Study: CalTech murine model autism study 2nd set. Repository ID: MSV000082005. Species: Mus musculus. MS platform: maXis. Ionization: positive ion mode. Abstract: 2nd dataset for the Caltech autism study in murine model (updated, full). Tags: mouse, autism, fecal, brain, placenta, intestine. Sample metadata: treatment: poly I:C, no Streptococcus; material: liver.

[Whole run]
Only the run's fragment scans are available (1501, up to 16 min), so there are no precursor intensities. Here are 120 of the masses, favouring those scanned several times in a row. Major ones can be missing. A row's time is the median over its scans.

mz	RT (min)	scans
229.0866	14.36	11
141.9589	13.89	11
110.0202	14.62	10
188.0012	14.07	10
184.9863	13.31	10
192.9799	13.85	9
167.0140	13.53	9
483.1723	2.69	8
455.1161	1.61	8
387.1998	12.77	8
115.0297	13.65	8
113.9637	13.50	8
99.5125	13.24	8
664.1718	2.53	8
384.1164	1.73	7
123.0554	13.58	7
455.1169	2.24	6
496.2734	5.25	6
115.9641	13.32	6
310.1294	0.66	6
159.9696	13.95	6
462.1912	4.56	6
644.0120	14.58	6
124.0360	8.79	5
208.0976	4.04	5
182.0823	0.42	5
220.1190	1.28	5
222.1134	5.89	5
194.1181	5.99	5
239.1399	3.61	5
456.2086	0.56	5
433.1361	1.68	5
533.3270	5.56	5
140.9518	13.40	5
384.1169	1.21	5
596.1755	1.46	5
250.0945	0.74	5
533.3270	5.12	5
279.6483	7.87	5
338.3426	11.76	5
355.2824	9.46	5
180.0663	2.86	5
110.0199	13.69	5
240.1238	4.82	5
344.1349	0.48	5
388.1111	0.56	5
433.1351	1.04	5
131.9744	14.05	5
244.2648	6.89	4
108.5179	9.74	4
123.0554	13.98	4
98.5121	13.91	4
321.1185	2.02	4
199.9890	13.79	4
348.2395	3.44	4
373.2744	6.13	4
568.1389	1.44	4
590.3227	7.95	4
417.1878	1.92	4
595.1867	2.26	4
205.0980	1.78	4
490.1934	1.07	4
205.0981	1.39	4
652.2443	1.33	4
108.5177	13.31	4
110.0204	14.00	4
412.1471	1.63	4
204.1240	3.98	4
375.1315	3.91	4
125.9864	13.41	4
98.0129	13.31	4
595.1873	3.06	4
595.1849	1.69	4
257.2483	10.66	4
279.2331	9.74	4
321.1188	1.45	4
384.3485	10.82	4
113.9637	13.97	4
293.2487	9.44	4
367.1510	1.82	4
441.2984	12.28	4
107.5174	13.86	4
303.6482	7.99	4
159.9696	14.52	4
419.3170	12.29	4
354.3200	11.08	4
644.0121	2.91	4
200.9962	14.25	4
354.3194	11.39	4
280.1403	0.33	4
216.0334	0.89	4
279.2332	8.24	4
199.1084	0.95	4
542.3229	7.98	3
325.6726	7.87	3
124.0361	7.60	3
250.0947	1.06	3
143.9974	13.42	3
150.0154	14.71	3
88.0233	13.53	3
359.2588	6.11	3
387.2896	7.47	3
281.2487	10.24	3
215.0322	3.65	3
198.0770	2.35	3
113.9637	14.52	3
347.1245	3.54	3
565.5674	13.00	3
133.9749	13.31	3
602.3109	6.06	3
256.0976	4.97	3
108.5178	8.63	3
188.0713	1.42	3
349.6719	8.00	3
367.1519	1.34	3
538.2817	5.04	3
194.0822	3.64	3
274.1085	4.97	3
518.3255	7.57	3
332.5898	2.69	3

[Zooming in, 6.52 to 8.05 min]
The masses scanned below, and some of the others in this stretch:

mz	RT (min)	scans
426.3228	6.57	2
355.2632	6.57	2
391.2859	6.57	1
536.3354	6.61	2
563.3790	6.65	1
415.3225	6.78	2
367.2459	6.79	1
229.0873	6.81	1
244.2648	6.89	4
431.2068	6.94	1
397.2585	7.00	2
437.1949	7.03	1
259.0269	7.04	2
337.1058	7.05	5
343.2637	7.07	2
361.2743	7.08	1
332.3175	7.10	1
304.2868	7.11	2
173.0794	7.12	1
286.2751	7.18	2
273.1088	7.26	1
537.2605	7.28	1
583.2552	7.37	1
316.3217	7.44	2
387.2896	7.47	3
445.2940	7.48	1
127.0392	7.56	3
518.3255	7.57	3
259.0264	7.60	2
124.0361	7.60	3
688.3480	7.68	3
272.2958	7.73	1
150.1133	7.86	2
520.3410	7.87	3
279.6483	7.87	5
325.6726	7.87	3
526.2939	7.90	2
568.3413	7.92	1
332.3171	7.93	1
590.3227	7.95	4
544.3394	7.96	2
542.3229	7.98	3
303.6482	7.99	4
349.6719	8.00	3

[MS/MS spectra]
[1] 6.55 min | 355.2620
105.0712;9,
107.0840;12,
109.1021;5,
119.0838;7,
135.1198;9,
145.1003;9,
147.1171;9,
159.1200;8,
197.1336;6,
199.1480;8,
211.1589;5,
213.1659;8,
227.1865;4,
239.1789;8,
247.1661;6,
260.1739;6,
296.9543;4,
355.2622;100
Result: Ion formula probably C24H35O2+.

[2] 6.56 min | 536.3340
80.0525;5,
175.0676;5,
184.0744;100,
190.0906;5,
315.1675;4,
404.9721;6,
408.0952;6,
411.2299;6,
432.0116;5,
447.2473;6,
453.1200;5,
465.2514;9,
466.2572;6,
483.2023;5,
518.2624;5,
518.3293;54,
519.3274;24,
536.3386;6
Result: Ion formula probably C26H51NO8P+.
Assigned peaks:
- 184.0744 = C5H15NO4P+
- 466.2572 = C21H41NO8P+ loss of C5H10
- 536.3386 = C26H51NO8P+ precursor

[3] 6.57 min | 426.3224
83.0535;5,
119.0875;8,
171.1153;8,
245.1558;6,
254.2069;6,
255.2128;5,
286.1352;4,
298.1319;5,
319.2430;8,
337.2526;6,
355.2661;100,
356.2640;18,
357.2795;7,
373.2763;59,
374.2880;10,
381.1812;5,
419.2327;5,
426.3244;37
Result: Likely formula C24H40O5 ([M+NH4]+, ion C24H44NO5+).
Assigned peaks:
- 337.2526 = C24H33O+
- 355.2661 = C24H35O2+
- 373.2763 = C24H37O3+ loss of 2 H2O + NH3
- 374.2880 = C20H40NO5+ loss of C4H4
- 426.3244 = C24H44NO5+ precursor

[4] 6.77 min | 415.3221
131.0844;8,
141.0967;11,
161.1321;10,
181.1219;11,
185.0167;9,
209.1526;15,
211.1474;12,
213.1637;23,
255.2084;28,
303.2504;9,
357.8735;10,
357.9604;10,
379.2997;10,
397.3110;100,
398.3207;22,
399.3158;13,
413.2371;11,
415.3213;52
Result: Composition C27H43O3+; not identified further.
Assigned peaks:
- 161.1321 = C12H17+
- 181.1219 = C11H17O2+
- 209.1526 = C13H21O2+
- 211.1474 = C16H19+
- 213.1637 = C16H21+
- 379.2997 = C27H39O+ loss of 2 H2O
- 397.3110 = C27H41O2+ loss of H2O
- 398.3207 = C27H42O2+•
- 415.3213 = C27H43O3+ precursor

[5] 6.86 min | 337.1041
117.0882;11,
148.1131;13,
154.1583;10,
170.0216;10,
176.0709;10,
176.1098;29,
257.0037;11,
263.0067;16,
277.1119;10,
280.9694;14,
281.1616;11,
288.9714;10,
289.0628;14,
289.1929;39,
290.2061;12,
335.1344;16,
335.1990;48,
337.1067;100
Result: Low-mass fragments fit 154.1583 C10H20N+, 148.1131 C10H14N+.

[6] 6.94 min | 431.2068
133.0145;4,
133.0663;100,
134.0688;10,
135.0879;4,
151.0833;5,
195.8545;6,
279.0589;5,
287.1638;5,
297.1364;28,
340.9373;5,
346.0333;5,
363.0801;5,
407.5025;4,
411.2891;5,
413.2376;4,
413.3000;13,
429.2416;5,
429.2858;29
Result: Ion formula probably C24H31O7+.
Assigned peaks:
- 133.0145 = C4H5O5+
- 133.0663 = C9H9O+
- 287.1638 = C18H23O3+

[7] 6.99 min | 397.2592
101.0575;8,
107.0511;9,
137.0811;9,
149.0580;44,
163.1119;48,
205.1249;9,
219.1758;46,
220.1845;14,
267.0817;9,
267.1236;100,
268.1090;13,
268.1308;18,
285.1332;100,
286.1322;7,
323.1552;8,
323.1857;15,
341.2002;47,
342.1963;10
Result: Likely formula C22H36O6 ([M+H]+, ion C22H37O6+). This scan alone may not settle the call.
Assigned peaks:
- 137.0811 = C5H13O4+
- 163.1119 = C11H15O+
- 219.1758 = C15H23O+
- 267.1236 = C14H19O5+
- 268.1308 = C14H20O5+•
- 285.1332 = C14H21O6+
- 323.1857 = C18H27O5+ loss of C4H10O
Candidates for C22H36O6 [M+H]+, with the chance of each:
- CC(C)(C)c1cc(CCC(=O)OCC(CO)(CO)CO)cc(C(C)(C)C)c1O (0.24)
- none of these (0.76)

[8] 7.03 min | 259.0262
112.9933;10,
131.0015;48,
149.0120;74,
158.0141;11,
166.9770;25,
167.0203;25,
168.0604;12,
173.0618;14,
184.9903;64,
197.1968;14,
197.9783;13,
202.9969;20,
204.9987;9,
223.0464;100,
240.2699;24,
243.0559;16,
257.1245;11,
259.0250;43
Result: Reads as metal adduct ion.

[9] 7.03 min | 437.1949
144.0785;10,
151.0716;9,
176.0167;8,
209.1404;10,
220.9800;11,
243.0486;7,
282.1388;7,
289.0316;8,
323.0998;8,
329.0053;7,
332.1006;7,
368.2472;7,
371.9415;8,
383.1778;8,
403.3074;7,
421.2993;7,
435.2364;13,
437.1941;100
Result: Ion formula probably C24H30NaO6+. Another ion of the same compound would help confirm this.

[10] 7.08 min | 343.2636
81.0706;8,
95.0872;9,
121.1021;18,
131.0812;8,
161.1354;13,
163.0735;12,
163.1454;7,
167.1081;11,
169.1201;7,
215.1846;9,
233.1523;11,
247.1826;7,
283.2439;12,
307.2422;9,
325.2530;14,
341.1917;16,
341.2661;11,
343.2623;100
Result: Composition C23H35O2+; not identified further.

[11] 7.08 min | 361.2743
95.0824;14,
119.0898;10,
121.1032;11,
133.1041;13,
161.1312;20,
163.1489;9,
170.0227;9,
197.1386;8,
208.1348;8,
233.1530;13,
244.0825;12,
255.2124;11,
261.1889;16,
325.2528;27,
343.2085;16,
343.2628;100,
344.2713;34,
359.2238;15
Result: Composition C23H37O3+; not identified further.
Assigned peaks:
- 163.1489 = C12H19+
- 233.1530 = C15H21O2+
- 255.2124 = C19H27+
- 325.2528 = C23H33O+ loss of 2 H2O
- 343.2628 = C23H35O2+ loss of H2O
- 344.2713 = C23H36O2+•

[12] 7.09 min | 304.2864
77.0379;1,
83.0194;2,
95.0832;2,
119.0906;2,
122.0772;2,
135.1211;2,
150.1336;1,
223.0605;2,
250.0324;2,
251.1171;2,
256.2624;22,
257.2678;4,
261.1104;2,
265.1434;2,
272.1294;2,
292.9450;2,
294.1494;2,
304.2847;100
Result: Ion formula probably C17H38NO3+. This scan alone may not settle the call.
Assigned peaks:
- 77.0379 = C6H5+
- 256.2624 = C16H34NO+ loss of CH4O2
- 304.2847 = C17H38NO3+ precursor

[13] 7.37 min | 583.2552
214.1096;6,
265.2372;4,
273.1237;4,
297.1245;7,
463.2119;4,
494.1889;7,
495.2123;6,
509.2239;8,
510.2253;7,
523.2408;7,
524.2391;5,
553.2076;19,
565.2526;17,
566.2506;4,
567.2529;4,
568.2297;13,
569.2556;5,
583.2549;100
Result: Likely formula C33H34N4O6 ([M+H]+, ion C33H35N4O6+).
Assigned peaks:
- 214.1096 = C13H14N2O+•
- 273.1237 = C15H17N2O3+
- 297.1245 = C17H17N2O3+
- 494.1889 = C33H24N3O2+
- 495.2123 = C30H29N3O4+•
- 509.2239 = C32H31NO5+•
- 510.2253 = C32H32NO5+ loss of CH3N3O
- 524.2391 = C31H32N4O4+•
- 553.2076 = C31H29N4O6+ loss of C2H6
- 566.2506 = C33H34N4O5+•
- 568.2297 = C32H32N4O6+•
- 583.2549 = C33H35N4O6+ precursor
Candidates for C33H34N4O6 [M+H]+, with the chance of each:
- C=Cc1c(C=C2NC(=O)C(CCC(=O)O)=C2C)[nH]c(C=c2[nH]c(=CC3=NC(=O)C(CCC(=O)O)=C3C)c(C)c2C=C)c1C (0.07)
- C=CC1=C(C)C(=O)NC1=CC1=NC2=Cc3c(C)c(CCC(=O)O)c(C=C4NC(=O)C(C)=C4CCC(=O)O)n3CCC2=C1C (0.06)
- C=Cc1c(C)c2n(c1C=C1NC(=O)C(CCC(=O)O)=C1C)CCC1=C(C)C(C=C3NC(=O)C(CCC(=O)O)=C3C)=NC1=C2 (0.05)
- none of these (0.82)

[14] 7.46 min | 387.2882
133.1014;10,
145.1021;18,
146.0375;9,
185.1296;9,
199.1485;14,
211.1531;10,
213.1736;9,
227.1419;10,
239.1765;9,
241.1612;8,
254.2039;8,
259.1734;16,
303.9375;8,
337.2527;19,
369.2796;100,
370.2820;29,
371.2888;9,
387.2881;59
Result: Ion formula probably C25H39O3+.
Assigned peaks:
- 133.1014 = C10H13+
- 145.1021 = C11H13+
- 199.1485 = C15H19+
- 227.1419 = C16H19O+
- 337.2527 = C24H33O+
- 369.2796 = C25H37O2+ loss of H2O
- 387.2881 = C25H39O3+ precursor

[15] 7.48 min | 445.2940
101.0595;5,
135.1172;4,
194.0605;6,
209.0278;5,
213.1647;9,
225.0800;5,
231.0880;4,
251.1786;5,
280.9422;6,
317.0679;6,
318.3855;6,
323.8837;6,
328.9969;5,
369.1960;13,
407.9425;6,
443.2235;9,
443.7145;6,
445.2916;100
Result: Ion formula probably C25H42NaO5+. Another ion of the same compound would help confirm this.

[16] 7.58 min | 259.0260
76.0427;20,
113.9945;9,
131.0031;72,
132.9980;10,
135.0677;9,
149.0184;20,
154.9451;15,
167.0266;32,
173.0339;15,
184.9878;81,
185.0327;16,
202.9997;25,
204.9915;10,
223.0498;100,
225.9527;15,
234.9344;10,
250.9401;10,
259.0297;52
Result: Reads as iron adduct ion (FeC9H15O5+). This scan alone may not settle the call.

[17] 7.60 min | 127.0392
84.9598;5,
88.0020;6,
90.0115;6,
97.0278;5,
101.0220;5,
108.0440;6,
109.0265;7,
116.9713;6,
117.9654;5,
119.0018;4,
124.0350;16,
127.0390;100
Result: Ion formula probably C6H7O3+.

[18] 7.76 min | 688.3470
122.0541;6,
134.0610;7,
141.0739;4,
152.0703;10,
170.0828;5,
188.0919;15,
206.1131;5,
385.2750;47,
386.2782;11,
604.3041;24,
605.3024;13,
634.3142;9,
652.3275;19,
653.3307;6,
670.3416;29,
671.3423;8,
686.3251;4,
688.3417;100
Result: Ion formula probably C33H55NO12P+.
Assigned peaks:
- 134.0610 = C8H8NO+
- 152.0703 = C8H10NO2+
- 170.0828 = C8H12NO3+
- 188.0919 = C8H14NO4+
- 604.3041 = C32H47NO8P+
- 634.3142 = C33H49NO9P+ loss of 3 H2O
- 652.3275 = C33H51NO10P+ loss of 2 H2O
- 670.3416 = C33H53NO11P+ loss of H2O
- 688.3417 = C33H55NO12P+ precursor
Candidates for C33H54NO12P [M+H]+, with the chance of each:
- CCC=CCC=CCC=CCC=CCC=CCC=CCCC(=O)OC(CO)COP(=O)(O)OCCNCC1(O)OCC(O)C(O)C1O (0.18)
- CCC=CCC=CCC=CCC=CCC=CCC=CCCC(=O)OCC(O)COP(=O)(O)OCCNCC1(O)OCC(O)C(O)C1O (0.18)
- none of these (0.64)

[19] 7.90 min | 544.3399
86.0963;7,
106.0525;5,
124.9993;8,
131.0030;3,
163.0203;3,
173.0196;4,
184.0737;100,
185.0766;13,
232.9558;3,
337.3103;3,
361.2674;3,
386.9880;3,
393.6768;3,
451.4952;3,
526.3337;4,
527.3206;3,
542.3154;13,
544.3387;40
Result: A weak lead: LPC 20:4, C28H50NO7P, [M+H]+. This scan alone may not settle the call.
Assigned peaks:
- 86.0963 = C5H12N+
- 124.9993 = C2H6O4P+
- 184.0737 = C5H15NO4P+
- 544.3387 = C28H51NO7P+ precursor

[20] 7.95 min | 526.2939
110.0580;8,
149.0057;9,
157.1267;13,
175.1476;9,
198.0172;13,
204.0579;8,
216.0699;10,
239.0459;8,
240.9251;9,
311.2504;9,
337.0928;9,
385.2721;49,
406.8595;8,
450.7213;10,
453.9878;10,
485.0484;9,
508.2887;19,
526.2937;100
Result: Ion formula probably C27H45NO7P+.

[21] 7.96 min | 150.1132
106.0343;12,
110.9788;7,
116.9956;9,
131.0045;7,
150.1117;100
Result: Ion formula probably C6H16NO3+.

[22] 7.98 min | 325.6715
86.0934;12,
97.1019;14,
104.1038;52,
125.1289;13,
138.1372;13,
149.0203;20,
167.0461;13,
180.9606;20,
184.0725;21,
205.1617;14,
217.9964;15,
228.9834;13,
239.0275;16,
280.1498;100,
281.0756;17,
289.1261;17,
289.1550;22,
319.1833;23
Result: Low-mass fragments fit 97.1019 C7H13+.

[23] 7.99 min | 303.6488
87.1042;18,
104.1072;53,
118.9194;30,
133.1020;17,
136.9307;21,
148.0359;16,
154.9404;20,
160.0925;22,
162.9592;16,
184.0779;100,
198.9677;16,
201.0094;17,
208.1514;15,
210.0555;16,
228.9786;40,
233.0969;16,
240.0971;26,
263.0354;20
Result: No annotation.

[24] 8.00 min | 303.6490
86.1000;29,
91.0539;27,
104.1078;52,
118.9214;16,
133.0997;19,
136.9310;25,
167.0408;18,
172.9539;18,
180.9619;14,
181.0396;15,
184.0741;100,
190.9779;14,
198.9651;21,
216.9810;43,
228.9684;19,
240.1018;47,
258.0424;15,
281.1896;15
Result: No annotation.

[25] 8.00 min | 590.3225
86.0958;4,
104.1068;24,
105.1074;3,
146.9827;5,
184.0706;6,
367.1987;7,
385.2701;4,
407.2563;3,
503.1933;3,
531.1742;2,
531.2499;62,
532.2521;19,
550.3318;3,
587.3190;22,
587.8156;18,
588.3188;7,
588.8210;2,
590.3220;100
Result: Likely the lipid LPC 22:6 (C30H50NO7P, [M+Na]+).
Assigned peaks:
- 86.0958 = C5H12N+
- 104.1068 = C5H14NO+
- 146.9827 = C2H5NaO4P+
- 531.2499 = C27H41NaO7P+ loss of C3H9N
- 590.3220 = C30H50NNaO7P+ precursor

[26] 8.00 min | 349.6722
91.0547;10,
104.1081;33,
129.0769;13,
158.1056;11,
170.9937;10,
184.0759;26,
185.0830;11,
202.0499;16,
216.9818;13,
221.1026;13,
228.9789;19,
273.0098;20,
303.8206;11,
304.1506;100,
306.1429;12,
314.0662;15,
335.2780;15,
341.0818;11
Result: Low-mass fragments fit 104.1081 C5H14NO+, 91.0547 C7H7+. Possible markers: 104.1081 (choline).

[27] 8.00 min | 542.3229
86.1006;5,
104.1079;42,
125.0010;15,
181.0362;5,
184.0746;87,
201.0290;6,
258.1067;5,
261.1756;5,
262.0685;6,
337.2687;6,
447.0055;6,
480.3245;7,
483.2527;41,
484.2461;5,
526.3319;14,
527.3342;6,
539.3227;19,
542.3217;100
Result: Likely the lipid LPC 20:5 (C28H48NO7P, [M+H]+).
Assigned peaks:
- 104.1079 = C5H14NO+
- 125.0010 = C2H6O4P+
- 480.3245 = C27H47NO4P+ loss of CH2O3
- 483.2527 = C25H40O7P+ loss of C3H9N
- 484.2461 = C24H39NO7P+ loss of C4H10
- 542.3217 = C28H49NO7P+ precursor

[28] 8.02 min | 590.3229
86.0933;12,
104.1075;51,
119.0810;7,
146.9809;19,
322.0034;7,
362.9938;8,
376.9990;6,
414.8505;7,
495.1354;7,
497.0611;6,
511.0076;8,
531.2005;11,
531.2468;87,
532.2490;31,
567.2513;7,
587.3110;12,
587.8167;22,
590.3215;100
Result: Likely the lipid LPC 22:6 (C30H50NO7P, [M+Na]+).
Assigned peaks:
- 104.1075 = C5H14NO+
- 146.9809 = C2H5NaO4P+
- 531.2468 = C27H41NaO7P+ loss of C3H9N
- 590.3215 = C30H50NNaO7P+ precursor

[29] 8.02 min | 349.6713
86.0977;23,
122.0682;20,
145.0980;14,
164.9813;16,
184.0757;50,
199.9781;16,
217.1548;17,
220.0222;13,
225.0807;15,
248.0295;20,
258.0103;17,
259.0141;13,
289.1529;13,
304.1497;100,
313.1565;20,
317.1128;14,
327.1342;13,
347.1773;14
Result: Low-mass fragments fit 86.0977 C5H12N+.

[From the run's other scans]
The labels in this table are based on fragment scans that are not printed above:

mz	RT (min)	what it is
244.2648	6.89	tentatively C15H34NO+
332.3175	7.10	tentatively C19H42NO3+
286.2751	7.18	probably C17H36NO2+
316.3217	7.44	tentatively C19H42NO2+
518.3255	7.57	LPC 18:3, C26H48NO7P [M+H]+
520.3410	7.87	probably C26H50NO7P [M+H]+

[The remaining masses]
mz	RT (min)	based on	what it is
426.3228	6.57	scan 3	probably C24H40O5 [M+NH4]+
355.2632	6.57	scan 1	tentatively C24H35O2+
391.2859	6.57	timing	probably [M+H-H2O]+ of the molecule that gives 426.3228 (C24H40O5)
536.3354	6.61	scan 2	tentatively C26H51NO8P+
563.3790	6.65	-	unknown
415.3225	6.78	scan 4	C27H43O3+
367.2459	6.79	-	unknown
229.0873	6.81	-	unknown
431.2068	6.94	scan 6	tentatively C24H31O7+
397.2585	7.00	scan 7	probably C22H36O6 [M+H]+
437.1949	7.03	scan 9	tentatively C24H30NaO6+
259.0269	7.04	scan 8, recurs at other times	probably a metal adduct ion (perhaps background, or a peak's tail)
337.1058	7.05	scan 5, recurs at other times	unknown (perhaps background, or a peak's tail)
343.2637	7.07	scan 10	probably C23H35O2+
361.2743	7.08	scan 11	C23H37O3+
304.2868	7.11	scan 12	tentatively C17H38NO3+
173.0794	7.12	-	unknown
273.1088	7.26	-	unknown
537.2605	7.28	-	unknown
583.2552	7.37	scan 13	probably C33H34N4O6 [M+H]+
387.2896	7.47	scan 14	tentatively C25H39O3+
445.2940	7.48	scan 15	tentatively C25H42NaO5+
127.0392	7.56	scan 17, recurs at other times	tentatively C6H7O3+ (perhaps background, or a peak's tail)
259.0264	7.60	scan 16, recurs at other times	probably an iron adduct ion (perhaps background, or a peak's tail)
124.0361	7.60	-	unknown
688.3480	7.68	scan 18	tentatively C33H55NO12P+
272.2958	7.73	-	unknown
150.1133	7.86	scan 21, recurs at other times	tentatively C6H16NO3+ (perhaps background, or a peak's tail)
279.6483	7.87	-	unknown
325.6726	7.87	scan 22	unknown
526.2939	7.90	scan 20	tentatively C27H45NO7P+
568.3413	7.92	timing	probably [M+H]+ of the molecule that gives 590.3227 (likely LPC 22:6)
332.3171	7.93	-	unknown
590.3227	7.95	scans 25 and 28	likely LPC 22:6, C30H50NO7P [M+Na]+
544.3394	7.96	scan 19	tentatively LPC 20:4, C28H50NO7P [M+H]+
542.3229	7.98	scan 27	likely LPC 20:5, C28H48NO7P [M+H]+
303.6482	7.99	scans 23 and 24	unknown
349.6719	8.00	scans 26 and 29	unknown

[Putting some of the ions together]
- At 6.57 min, 2 masses probably come from one molecule, C24H40O5: 426.3228 [M+NH4]+ and 391.2859 [M+H-H2O]+.
- At 7.95 min, 2 masses probably come from one molecule, likely LPC 22:6 (C30H50NO7P): 590.3227 [M+Na]+ and 568.3413 [M+H]+.